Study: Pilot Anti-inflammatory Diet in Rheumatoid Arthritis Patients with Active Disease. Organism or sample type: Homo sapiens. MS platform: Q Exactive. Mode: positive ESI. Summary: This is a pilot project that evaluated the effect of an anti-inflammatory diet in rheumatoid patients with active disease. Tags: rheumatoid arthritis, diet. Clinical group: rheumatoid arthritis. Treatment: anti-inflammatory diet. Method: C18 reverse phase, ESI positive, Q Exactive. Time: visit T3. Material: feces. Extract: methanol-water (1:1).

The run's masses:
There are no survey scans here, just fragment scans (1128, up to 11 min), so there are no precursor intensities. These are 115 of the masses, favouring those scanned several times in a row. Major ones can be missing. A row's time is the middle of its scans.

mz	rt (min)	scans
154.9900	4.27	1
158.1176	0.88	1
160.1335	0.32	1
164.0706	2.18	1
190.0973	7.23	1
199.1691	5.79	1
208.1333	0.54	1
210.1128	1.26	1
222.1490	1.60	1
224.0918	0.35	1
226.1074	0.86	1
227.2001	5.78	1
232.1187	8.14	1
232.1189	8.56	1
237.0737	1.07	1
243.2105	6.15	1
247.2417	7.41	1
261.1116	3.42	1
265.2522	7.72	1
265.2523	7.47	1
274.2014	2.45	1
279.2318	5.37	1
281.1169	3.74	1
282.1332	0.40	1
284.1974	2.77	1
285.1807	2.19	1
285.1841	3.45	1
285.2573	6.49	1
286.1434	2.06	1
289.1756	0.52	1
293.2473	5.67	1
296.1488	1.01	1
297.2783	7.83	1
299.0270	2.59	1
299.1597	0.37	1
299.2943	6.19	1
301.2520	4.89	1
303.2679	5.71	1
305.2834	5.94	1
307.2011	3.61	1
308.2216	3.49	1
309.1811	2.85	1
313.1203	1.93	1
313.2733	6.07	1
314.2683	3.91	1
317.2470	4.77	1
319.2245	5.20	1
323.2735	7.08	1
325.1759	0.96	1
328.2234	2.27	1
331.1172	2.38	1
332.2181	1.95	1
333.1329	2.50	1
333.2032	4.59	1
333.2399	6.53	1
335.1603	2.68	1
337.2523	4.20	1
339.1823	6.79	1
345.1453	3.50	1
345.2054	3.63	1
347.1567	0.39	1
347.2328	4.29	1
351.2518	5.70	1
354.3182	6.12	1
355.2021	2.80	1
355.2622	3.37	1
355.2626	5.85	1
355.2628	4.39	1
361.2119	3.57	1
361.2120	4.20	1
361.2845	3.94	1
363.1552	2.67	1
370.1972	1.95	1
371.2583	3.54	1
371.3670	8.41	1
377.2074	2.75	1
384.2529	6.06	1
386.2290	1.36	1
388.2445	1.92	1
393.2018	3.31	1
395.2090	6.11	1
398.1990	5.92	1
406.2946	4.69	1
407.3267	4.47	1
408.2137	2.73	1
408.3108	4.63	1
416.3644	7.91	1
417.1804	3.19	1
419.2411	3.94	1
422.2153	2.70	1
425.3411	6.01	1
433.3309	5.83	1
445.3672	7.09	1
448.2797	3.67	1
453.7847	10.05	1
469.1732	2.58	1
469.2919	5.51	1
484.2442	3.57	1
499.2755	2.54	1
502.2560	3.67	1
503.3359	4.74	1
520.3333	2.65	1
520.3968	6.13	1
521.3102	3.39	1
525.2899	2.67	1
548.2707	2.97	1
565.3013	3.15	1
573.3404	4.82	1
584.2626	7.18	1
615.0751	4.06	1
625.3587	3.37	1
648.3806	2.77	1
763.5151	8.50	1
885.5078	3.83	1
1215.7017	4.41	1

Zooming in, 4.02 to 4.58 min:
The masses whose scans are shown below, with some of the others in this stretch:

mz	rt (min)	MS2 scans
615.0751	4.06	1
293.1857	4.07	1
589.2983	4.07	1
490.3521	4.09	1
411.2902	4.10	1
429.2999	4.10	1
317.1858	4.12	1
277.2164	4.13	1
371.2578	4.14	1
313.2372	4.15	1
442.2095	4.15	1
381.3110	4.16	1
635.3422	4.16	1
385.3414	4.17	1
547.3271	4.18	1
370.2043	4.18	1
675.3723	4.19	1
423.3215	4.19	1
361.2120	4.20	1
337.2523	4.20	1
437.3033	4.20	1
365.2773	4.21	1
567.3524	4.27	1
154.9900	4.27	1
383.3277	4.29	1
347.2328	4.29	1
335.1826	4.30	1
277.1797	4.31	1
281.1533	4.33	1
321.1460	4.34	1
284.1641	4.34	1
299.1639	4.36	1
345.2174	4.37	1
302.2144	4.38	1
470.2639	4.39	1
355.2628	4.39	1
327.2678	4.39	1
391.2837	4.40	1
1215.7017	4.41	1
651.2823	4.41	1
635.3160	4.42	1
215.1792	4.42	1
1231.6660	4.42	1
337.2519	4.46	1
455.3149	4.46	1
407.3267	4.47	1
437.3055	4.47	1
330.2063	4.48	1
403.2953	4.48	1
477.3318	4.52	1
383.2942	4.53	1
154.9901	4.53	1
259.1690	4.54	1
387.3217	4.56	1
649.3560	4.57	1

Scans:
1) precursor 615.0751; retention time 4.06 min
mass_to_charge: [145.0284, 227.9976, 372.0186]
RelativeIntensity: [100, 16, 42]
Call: [M+H]+ of C29H24Cl2N2O7S, probably Lifitegrast, CS(=O)(=O)c1cccc(CC(NC(=O)c2c(Cl)cc3c(c2Cl)CCN(C(=O)c2ccc4ccoc4c2)C3)C(=O)O)c1. Likely class: Carboxylic acids and derivatives.
Peak formulas, by exact mass:
  145.0284 = C9H5O2+ from *C(=O)c1ccc2ccoc2c1
  227.9976 = C10H8Cl2NO+
Possible structures for C29H24Cl2N2O7S [M+H]+ (probability):
  0.78 Lifitegrast, CS(=O)(=O)c1cccc(CC(NC(=O)c2c(Cl)cc3c(c2Cl)CCN(C(=O)c2ccc4ccoc4c2)C3)C(=O)O)c1
  0.22 none of these

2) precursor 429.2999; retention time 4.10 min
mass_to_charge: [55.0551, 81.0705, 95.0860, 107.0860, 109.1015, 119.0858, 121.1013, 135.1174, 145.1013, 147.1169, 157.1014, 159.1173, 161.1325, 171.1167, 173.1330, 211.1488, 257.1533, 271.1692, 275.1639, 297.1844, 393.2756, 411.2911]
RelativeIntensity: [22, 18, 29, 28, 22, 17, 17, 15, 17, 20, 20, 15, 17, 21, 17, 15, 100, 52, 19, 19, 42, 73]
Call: Ion formula C27H41O4+; adduct and structure open.
Peak formulas, by exact mass:
  55.0551 = C4H7+
  81.0705 = C6H9+
  95.0860 = C7H11+
  107.0860 = C8H11+
  109.1015 = C8H13+
  119.0858 = C9H11+
  121.1013 = C9H13+
  135.1174 = C10H15+
  145.1013 = C11H13+
  147.1169 = C11H15+
  157.1014 = C12H13+
  159.1173 = C12H15+
  161.1325 = C12H17+
  171.1167 = C13H15+
  173.1330 = C13H17+
  211.1488 = C16H19+
  257.1533 = C17H21O2+
  271.1692 = C18H23O2+
  275.1639 = C17H23O3+
  297.1844 = C20H25O2+
  411.2911 = C27H39O3+ (loss of H2O)

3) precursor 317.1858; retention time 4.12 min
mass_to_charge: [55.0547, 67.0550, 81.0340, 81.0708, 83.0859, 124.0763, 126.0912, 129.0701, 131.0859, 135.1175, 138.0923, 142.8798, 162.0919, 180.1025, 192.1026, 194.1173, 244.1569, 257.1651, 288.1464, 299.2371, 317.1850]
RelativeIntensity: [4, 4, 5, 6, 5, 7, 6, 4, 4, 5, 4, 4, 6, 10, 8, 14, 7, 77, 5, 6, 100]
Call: Likely formula C18H24N2O3 ([M+H]+, ion C18H25N2O3+).
Peak formulas, by exact mass:
  55.0547 = C4H7+
  67.0550 = C5H7+
  81.0340 = C5H5O+
  81.0708 = C6H9+
  83.0859 = C6H11+
  124.0763 = C7H10NO+
  126.0912 = C7H12NO+
  129.0701 = C10H9+
  131.0859 = C10H11+
  135.1175 = C10H15+
  138.0923 = C8H12NO+
  162.0919 = C10H12NO+
  180.1025 = C10H14NO2+
  192.1026 = C11H14NO2+
  194.1173 = C11H16NO2+
  257.1651 = C16H21N2O+ (loss of C2H4O2)
  317.1850 = C18H25N2O3+ (precursor)

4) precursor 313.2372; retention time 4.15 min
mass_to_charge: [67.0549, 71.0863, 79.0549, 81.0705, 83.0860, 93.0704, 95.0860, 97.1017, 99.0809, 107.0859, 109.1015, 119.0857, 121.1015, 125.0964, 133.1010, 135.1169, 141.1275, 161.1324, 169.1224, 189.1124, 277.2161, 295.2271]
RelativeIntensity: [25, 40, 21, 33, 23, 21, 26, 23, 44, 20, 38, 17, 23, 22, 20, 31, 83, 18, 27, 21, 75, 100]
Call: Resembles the [M+H-H2O]+ spectrum of FA 18:2;O3 (m/z 311.2217); the precursor differs by +H2. 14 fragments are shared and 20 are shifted. That gives C18H33O4+. The link is tentative.
Peak formulas, by exact mass:
  67.0549 = C5H7+
  71.0863 = C5H11+
  79.0549 = C6H7+
  81.0705 = C6H9+
  83.0860 = C6H11+
  93.0704 = C7H9+
  95.0860 = C7H11+
  97.1017 = C7H13+
  99.0809 = C6H11O+
  107.0859 = C8H11+
  109.1015 = C8H13+
  119.0857 = C9H11+
  121.1015 = C9H13+
  125.0964 = C8H13O+
  133.1010 = C10H13+
  135.1169 = C10H15+
  161.1324 = C12H17+
  277.2161 = C18H29O2+ (loss of 2 H2O)
  295.2271 = C18H31O3+ (loss of H2O)

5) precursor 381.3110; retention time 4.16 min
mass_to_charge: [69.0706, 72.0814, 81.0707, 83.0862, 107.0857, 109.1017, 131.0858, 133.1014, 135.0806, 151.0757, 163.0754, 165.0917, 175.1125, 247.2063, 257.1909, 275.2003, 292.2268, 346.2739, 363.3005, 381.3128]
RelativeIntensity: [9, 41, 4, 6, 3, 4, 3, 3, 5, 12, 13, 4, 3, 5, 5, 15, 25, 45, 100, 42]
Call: Ion formula C22H41N2O3+; adduct and structure open.
Peak formulas, by exact mass:
  69.0706 = C5H9+
  72.0814 = C4H10N+
  83.0862 = C6H11+
  135.0806 = C9H11O+
  151.0757 = C9H11O2+
  163.0754 = C10H11O2+
  247.2063 = C17H27O+
  292.2268 = C18H30NO2+ (loss of C4H11NO)
  346.2739 = C22H36NO2+ (loss of H2O + NH3)
  363.3005 = C22H39N2O2+ (loss of H2O)
  381.3128 = C22H41N2O3+ (precursor)

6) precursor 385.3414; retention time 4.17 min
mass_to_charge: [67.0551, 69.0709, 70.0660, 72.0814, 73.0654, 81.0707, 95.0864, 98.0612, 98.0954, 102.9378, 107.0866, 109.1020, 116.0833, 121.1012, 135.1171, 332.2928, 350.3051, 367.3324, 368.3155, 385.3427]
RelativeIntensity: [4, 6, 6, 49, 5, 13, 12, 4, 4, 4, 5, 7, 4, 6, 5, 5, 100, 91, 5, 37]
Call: Likely formula C22H44N2O3 ([M+H]+, ion C22H45N2O3+).
Peak formulas, by exact mass:
  69.0709 = C5H9+
  70.0660 = C4H8N+
  72.0814 = C4H10N+
  73.0654 = C4H9O+
  81.0707 = C6H9+
  95.0864 = C7H11+
  98.0612 = C5H8NO+
  107.0866 = C8H11+
  109.1020 = C8H13+
  121.1012 = C9H13+
  135.1171 = C10H15+
  350.3051 = C22H40NO2+ (loss of H2O + NH3)
  367.3324 = C22H43N2O2+ (loss of H2O)
  368.3155 = C22H42NO3+ (loss of NH3)
  385.3427 = C22H45N2O3+ (precursor)

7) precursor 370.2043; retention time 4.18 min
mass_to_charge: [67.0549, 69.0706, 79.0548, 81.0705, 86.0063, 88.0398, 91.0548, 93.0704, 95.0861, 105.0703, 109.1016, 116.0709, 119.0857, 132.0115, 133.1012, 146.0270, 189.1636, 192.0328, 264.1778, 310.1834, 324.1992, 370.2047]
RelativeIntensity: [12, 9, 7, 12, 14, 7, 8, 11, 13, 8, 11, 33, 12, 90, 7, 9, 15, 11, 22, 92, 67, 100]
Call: Likely formula C19H31NO4S ([M+H]+, ion C19H32NO4S+). Likely class: Carboxylic acids and derivatives.
Peak formulas, by exact mass:
  67.0549 = C5H7+
  69.0706 = C5H9+
  79.0548 = C6H7+
  81.0705 = C6H9+
  86.0063 = C3H4NS+
  88.0398 = C3H6NO2+
  91.0548 = C7H7+
  93.0704 = C7H9+
  95.0861 = C7H11+
  105.0703 = C8H9+
  109.1016 = C8H13+
  116.0709 = C5H10NO2+
  119.0857 = C9H11+
  132.0115 = C4H6NO2S+
  133.1012 = C10H13+
  146.0270 = C5H8NO2S+
  189.1636 = C14H21+
  192.0328 = C6H10NO4S+
  264.1778 = C16H26NS+
  310.1834 = C17H28NO2S+ (loss of C2H4O2)
  324.1992 = C18H30NO2S+ (loss of CH2O2)
  370.2047 = C19H32NO4S+ (precursor)

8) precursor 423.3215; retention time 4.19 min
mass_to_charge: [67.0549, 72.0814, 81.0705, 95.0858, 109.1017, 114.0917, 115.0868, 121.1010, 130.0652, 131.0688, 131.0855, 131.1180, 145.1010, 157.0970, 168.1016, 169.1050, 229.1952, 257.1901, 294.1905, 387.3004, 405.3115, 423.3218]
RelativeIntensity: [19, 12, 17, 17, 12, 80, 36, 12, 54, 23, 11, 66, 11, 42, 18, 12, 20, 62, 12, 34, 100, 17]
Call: Likely formula C24H42N2O4 ([M+H]+, ion C24H43N2O4+).
Peak formulas, by exact mass:
  67.0549 = C5H7+
  72.0814 = C4H10N+
  81.0705 = C6H9+
  95.0858 = C7H11+
  109.1017 = C8H13+
  114.0917 = C6H12NO+
  115.0868 = C5H11N2O+
  121.1010 = C9H13+
  130.0652 = C9H8N+
  131.0855 = C10H11+
  131.1180 = C6H15N2O+
  145.1010 = C11H13+
  157.0970 = C7H13N2O2+
  168.1016 = C9H14NO2+
  229.1952 = C17H25+
  387.3004 = C24H39N2O2+ (loss of 2 H2O)
  405.3115 = C24H41N2O3+ (loss of H2O)
  423.3218 = C24H43N2O4+ (precursor)

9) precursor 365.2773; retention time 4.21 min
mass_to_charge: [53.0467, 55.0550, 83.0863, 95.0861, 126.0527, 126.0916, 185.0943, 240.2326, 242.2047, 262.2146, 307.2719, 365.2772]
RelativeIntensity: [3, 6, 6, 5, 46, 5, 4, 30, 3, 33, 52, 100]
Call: Lauramidopropyl betaine, CCCCCCCCCCCC(=O)NCCC[N+](C)(C)CC(=O)[O-] or a close isomer (C19H38N2O3, [M+Na]+). Likely class: Carboxylic acids and derivatives.
Peak formulas, by exact mass:
  55.0550 = C4H7+
  83.0863 = C6H11+
  95.0861 = C7H11+
  126.0527 = C4H9NNaO2+
  126.0916 = C7H12NO+
  240.2326 = C15H30NO+
  262.2146 = C15H29NNaO+
  307.2719 = C17H36N2NaO+ (loss of C2H2O2)
  365.2772 = C19H38N2NaO3+ (precursor)

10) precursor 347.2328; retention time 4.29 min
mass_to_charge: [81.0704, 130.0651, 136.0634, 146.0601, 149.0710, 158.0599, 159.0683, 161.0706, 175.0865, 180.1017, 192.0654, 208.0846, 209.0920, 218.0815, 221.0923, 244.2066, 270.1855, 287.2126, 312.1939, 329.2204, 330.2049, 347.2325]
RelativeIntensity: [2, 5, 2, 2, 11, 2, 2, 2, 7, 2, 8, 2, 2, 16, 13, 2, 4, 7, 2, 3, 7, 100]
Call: Likely formula C20H30N2O3 ([M+H]+, ion C20H31N2O3+).
Peak formulas, by exact mass:
  81.0704 = C6H9+
  130.0651 = C9H8N+
  136.0634 = C7H8N2O+•
  146.0601 = C9H8NO+
  149.0710 = C8H9N2O+
  158.0599 = C10H8NO+
  159.0683 = C10H9NO+•
  161.0706 = C9H9N2O+
  175.0865 = C10H11N2O+
  180.1017 = C10H14NO2+
  192.0654 = C10H10NO3+
  208.0846 = C10H12N2O3+•
  209.0920 = C10H13N2O3+
  218.0815 = C12H12NO3+
  221.0923 = C11H13N2O3+
  244.2066 = C17H26N+
  270.1855 = C18H24NO+ (loss of C2H7NO2)
  287.2126 = C18H27N2O+ (loss of C2H4O2)
  347.2325 = C20H31N2O3+ (precursor)

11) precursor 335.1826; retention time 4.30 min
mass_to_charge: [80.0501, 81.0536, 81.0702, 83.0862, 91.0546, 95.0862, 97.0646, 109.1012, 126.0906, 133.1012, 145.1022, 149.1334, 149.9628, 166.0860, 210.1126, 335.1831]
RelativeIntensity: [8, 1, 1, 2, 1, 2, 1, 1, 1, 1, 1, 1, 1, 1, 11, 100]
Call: By mass alone: 133.1012 C10H13+, 109.1012 C8H13+, 97.0646 C6H9O+, 95.0862 C7H11+, 91.0546 C7H7+, 83.0862 C6H11+, 81.0702 C6H9+, 80.0501 C5H6N+.

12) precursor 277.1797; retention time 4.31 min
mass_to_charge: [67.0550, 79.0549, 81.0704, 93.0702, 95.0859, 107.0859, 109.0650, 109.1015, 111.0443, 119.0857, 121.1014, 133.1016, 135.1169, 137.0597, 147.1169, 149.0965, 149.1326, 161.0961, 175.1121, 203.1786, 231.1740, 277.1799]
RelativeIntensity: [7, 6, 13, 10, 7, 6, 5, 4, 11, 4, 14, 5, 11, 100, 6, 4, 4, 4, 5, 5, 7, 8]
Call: Ion formula C17H25O3+; adduct and structure open.
Peak formulas, by exact mass:
  67.0550 = C5H7+
  79.0549 = C6H7+
  81.0704 = C6H9+
  93.0702 = C7H9+
  95.0859 = C7H11+
  107.0859 = C8H11+
  109.0650 = C7H9O+
  109.1015 = C8H13+
  111.0443 = C6H7O2+
  119.0857 = C9H11+
  121.1014 = C9H13+
  133.1016 = C10H13+
  135.1169 = C10H15+
  137.0597 = C8H9O2+
  147.1169 = C11H15+
  149.0965 = C10H13O+
  149.1326 = C11H17+
  161.0961 = C11H13O+
  175.1121 = C12H15O+
  231.1740 = C16H23O+ (loss of CH2O2)
  277.1799 = C17H25O3+ (precursor)

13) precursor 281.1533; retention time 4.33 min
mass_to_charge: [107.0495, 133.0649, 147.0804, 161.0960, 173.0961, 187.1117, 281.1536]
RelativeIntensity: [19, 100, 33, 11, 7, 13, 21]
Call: Ion formula C19H21O2+; adduct and structure open.
Peak formulas, by exact mass:
  107.0495 = C7H7O+
  133.0649 = C9H9O+
  147.0804 = C10H11O+
  161.0960 = C11H13O+
  173.0961 = C12H13O+
  187.1117 = C13H15O+ (loss of C6H6O)
  281.1536 = C19H21O2+ (precursor)

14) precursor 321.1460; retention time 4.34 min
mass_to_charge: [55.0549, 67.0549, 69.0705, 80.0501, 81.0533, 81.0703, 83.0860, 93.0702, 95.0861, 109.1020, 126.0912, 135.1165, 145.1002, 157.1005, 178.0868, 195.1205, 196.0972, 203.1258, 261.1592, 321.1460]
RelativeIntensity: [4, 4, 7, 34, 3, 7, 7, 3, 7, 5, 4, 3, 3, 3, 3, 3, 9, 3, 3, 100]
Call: By mass alone: 126.0912 C7H12NO+, 95.0861 C7H11+, 93.0702 C7H9+, 83.0860 C6H11+, 81.0703 C6H9+, 80.0501 C5H6N+, 69.0705 C5H9+, 67.0549 C5H7+.

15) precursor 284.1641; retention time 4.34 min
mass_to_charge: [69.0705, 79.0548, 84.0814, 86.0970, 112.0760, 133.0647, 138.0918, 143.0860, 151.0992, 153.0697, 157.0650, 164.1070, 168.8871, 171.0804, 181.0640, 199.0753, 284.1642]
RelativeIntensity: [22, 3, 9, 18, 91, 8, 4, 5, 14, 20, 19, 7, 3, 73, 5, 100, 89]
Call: Likely formula C18H21NO2 ([M+H]+, ion C18H22NO2+).
Peak formulas, by exact mass:
  69.0705 = C5H9+
  84.0814 = C5H10N+
  86.0970 = C5H12N+
  112.0760 = C6H10NO+
  133.0647 = C9H9O+
  138.0918 = C8H12NO+
  143.0860 = C11H11+
  151.0992 = C9H13NO+•
  153.0697 = C12H9+
  157.0650 = C11H9O+
  164.1070 = C10H14NO+
  171.0804 = C12H11O+
  199.0753 = C13H11O2+ (loss of C5H11N)
  284.1642 = C18H22NO2+ (precursor)
Possible structures for C18H21NO2 [M+H]+ (probability):
  0.14 O=C(C=CC=CC=Cc1ccc(O)cc1)N1CCCCC1 (in silico)
  0.86 none of these

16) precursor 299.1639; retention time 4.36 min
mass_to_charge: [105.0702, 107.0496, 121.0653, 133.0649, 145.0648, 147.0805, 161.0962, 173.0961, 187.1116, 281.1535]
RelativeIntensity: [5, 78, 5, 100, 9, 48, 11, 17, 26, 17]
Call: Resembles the [M+H-H2O]+ spectrum of Enterodiol (OCC(Cc1cccc(O)c1)C(CO)Cc1cccc(O)c1, m/z 285.1485); the precursor differs by +CH2. 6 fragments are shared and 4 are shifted. That gives C19H23O3+. Most simply one more CH2 (methylated form or homolog), position undetermined.
Peak formulas, by exact mass:
  105.0702 = C8H9+
  107.0496 = C7H7O+
  121.0653 = C8H9O+
  133.0649 = C9H9O+
  145.0648 = C10H9O+
  147.0805 = C10H11O+
  161.0962 = C11H13O+
  173.0961 = C12H13O+
  187.1116 = C13H15O+
  281.1535 = C19H21O2+ (loss of H2O)

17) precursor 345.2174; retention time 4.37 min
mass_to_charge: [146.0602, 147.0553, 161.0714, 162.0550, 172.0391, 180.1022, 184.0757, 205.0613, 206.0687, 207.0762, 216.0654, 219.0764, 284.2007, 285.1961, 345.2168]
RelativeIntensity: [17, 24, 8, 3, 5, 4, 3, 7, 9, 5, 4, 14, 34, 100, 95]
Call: Likely formula C20H28N2O3 ([M+H]+, ion C20H29N2O3+).
Peak formulas, by exact mass:
  146.0602 = C9H8NO+
  147.0553 = C8H7N2O+
  161.0714 = C9H9N2O+
  172.0391 = C10H6NO2+
  180.1022 = C10H14NO2+
  205.0613 = C10H9N2O3+
  207.0762 = C10H11N2O3+
  216.0654 = C12H10NO3+
  219.0764 = C11H11N2O3+
  284.2007 = C19H26NO+ (loss of CH3NO2)
  285.1961 = C18H25N2O+ (loss of C2H4O2)
  345.2168 = C20H29N2O3+ (precursor)

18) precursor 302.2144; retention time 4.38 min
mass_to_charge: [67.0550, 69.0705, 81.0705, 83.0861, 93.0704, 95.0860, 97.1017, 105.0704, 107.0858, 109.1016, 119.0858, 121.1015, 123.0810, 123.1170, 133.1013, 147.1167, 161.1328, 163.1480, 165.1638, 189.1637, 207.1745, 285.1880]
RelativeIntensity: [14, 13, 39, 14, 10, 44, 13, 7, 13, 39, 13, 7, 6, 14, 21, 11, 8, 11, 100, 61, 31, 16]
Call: Tentative composition C16H32NO2S+.
Peak formulas, by exact mass:
  67.0550 = C5H7+
  69.0705 = C5H9+
  81.0705 = C6H9+
  83.0861 = C6H11+
  93.0704 = C7H9+
  95.0860 = C7H11+
  97.1017 = C7H13+
  105.0704 = C8H9+
  107.0858 = C8H11+
  109.1016 = C8H13+
  119.0858 = C9H11+
  121.1015 = C9H13+
  123.0810 = C8H11O+
  123.1170 = C9H15+
  133.1013 = C10H13+
  147.1167 = C11H15+
  161.1328 = C12H17+
  163.1480 = C12H19+
  165.1638 = C12H21+
  189.1637 = C14H21+
  207.1745 = C14H23O+
  285.1880 = C16H29O2S+ (loss of NH3)

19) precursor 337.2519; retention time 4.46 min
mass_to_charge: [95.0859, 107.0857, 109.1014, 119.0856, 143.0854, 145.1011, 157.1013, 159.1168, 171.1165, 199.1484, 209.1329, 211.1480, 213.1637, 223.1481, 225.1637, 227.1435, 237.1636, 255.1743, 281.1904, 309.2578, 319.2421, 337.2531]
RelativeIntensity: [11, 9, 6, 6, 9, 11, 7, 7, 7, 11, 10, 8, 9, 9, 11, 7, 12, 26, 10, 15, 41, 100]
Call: Ion formula C24H33O+; adduct and structure open.
Peak formulas, by exact mass:
  95.0859 = C7H11+
  107.0857 = C8H11+
  109.1014 = C8H13+
  119.0856 = C9H11+
  143.0854 = C11H11+
  145.1011 = C11H13+
  157.1013 = C12H13+
  159.1168 = C12H15+
  171.1165 = C13H15+
  199.1484 = C15H19+
  209.1329 = C16H17+
  211.1480 = C16H19+
  213.1637 = C16H21+
  223.1481 = C17H19+
  225.1637 = C17H21+
  227.1435 = C16H19O+
  237.1636 = C18H21+
  255.1743 = C18H23O+ (loss of C6H10)
  281.1904 = C20H25O+ (loss of C4H8)
  309.2578 = C23H33+ (loss of CO)
  319.2421 = C24H31+ (loss of H2O)
  337.2531 = C24H33O+ (precursor)

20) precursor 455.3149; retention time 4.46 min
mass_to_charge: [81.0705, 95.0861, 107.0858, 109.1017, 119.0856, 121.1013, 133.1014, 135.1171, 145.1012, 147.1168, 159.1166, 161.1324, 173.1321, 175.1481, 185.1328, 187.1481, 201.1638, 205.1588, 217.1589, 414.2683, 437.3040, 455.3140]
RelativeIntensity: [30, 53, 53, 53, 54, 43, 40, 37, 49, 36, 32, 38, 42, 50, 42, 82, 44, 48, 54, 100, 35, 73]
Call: Ion formula C29H43O4+; adduct and structure open.
Peak formulas, by exact mass:
  81.0705 = C6H9+
  95.0861 = C7H11+
  107.0858 = C8H11+
  109.1017 = C8H13+
  119.0856 = C9H11+
  121.1013 = C9H13+
  133.1014 = C10H13+
  135.1171 = C10H15+
  145.1012 = C11H13+
  147.1168 = C11H15+
  159.1166 = C12H15+
  161.1324 = C12H17+
  173.1321 = C13H17+
  175.1481 = C13H19+
  185.1328 = C14H17+
  187.1481 = C14H19+
  201.1638 = C15H21+
  205.1588 = C14H21O+
  217.1589 = C15H21O+
  455.3140 = C29H43O4+ (precursor)

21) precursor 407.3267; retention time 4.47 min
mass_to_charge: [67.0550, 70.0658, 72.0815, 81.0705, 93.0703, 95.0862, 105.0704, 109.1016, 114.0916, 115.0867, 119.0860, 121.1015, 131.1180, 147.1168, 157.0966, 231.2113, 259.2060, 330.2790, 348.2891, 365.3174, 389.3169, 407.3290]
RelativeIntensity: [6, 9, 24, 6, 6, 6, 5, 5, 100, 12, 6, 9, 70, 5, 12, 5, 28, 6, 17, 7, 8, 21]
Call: Likely formula C24H42N2O3 ([M+H]+, ion C24H43N2O3+).
Peak formulas, by exact mass:
  67.0550 = C5H7+
  70.0658 = C4H8N+
  72.0815 = C4H10N+
  81.0705 = C6H9+
  93.0703 = C7H9+
  95.0862 = C7H11+
  105.0704 = C8H9+
  109.1016 = C8H13+
  114.0916 = C6H12NO+
  115.0867 = C5H11N2O+
  119.0860 = C9H11+
  121.1015 = C9H13+
  131.1180 = C6H15N2O+
  147.1168 = C11H15+
  157.0966 = C7H13N2O2+
  231.2113 = C17H27+
  259.2060 = C18H27O+
  330.2790 = C22H36NO+ (loss of C2H7NO2)
  365.3174 = C22H41N2O2+ (loss of C2H2O)
  389.3169 = C24H41N2O2+ (loss of H2O)
  407.3290 = C24H43N2O3+ (precursor)

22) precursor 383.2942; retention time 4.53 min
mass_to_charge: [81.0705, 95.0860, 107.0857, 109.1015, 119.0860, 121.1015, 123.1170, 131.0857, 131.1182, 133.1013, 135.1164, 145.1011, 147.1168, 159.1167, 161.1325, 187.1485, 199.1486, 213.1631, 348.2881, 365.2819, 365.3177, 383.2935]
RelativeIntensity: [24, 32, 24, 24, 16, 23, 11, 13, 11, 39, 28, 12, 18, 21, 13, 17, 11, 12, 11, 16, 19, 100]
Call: Ion formula C26H39O2+; adduct and structure open. Likely class: Steroids and steroid derivatives.
Peak formulas, by exact mass:
  81.0705 = C6H9+
  95.0860 = C7H11+
  107.0857 = C8H11+
  109.1015 = C8H13+
  119.0860 = C9H11+
  121.1015 = C9H13+
  123.1170 = C9H15+
  131.0857 = C10H11+
  133.1013 = C10H13+
  135.1164 = C10H15+
  145.1011 = C11H13+
  147.1168 = C11H15+
  159.1167 = C12H15+
  161.1325 = C12H17+
  187.1485 = C14H19+
  199.1486 = C15H19+
  383.2935 = C26H39O2+ (precursor)

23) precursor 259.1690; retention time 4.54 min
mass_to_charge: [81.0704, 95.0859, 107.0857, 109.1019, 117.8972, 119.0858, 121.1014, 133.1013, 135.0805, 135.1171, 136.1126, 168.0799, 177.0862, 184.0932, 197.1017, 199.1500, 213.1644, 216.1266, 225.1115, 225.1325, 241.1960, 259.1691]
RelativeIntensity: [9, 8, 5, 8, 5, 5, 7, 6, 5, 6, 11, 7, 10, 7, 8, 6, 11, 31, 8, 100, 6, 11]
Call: Ion formula C17H23O2+; adduct and structure open. A better scan would help confirm this. Much of the strong signal is not assigned to this ion.

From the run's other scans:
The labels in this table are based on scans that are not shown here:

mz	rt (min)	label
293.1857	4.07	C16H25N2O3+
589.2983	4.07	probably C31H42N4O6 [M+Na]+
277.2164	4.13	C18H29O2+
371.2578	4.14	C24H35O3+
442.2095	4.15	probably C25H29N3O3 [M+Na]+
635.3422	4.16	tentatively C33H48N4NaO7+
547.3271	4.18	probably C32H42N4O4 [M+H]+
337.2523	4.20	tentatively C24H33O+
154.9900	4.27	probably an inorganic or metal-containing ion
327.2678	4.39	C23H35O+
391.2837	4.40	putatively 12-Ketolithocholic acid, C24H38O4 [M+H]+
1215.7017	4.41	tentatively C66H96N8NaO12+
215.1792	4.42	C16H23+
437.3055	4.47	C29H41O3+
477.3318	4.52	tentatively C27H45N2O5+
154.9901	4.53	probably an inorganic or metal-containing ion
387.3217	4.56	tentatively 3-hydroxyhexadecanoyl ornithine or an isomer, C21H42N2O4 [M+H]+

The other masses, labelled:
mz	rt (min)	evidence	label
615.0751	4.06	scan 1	likely Lifitegrast, C29H24Cl2N2O7S [M+H]+
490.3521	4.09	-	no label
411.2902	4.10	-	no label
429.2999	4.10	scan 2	C27H41O4+
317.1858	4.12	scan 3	probably C18H24N2O3 [M+H]+
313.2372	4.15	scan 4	C18H33O4+
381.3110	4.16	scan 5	C22H41N2O3+
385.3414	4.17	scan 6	probably C22H44N2O3 [M+H]+
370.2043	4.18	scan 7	probably C19H31NO4S [M+H]+
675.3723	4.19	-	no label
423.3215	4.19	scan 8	probably C24H42N2O4 [M+H]+
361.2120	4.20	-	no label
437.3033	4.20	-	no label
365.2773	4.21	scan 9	Lauramidopropyl betaine or an isomer, C19H38N2O3 [M+Na]+, usually a lab contaminant
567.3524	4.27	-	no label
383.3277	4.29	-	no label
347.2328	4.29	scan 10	probably C20H30N2O3 [M+H]+
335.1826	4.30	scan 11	no label
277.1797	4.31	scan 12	C17H25O3+
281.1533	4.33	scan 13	C19H21O2+
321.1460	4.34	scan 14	no label
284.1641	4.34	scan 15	probably C18H21NO2 [M+H]+
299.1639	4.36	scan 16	C19H23O3+
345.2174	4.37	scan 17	probably C20H28N2O3 [M+H]+
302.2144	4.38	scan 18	tentatively C16H32NO2S+
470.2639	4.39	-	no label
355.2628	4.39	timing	probably [M+H-2H2O]+ of the molecule that gives 391.2837 (putatively 12-Ketolithocholic acid)
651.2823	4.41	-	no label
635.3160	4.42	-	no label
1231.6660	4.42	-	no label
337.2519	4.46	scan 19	C24H33O+
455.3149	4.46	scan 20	C29H43O4+
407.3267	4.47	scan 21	probably C24H42N2O3 [M+H]+
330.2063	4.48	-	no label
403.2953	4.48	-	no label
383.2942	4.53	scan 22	C26H39O2+
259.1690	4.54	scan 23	probably C17H23O2+ (the spectrum may be mixed)
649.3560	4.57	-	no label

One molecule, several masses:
- At 4.40 min, 2 masses probably come from one molecule, putatively 12-Ketolithocholic acid (C24H38O4): 391.2837 [M+H]+ and 355.2628 [M+H-2H2O]+.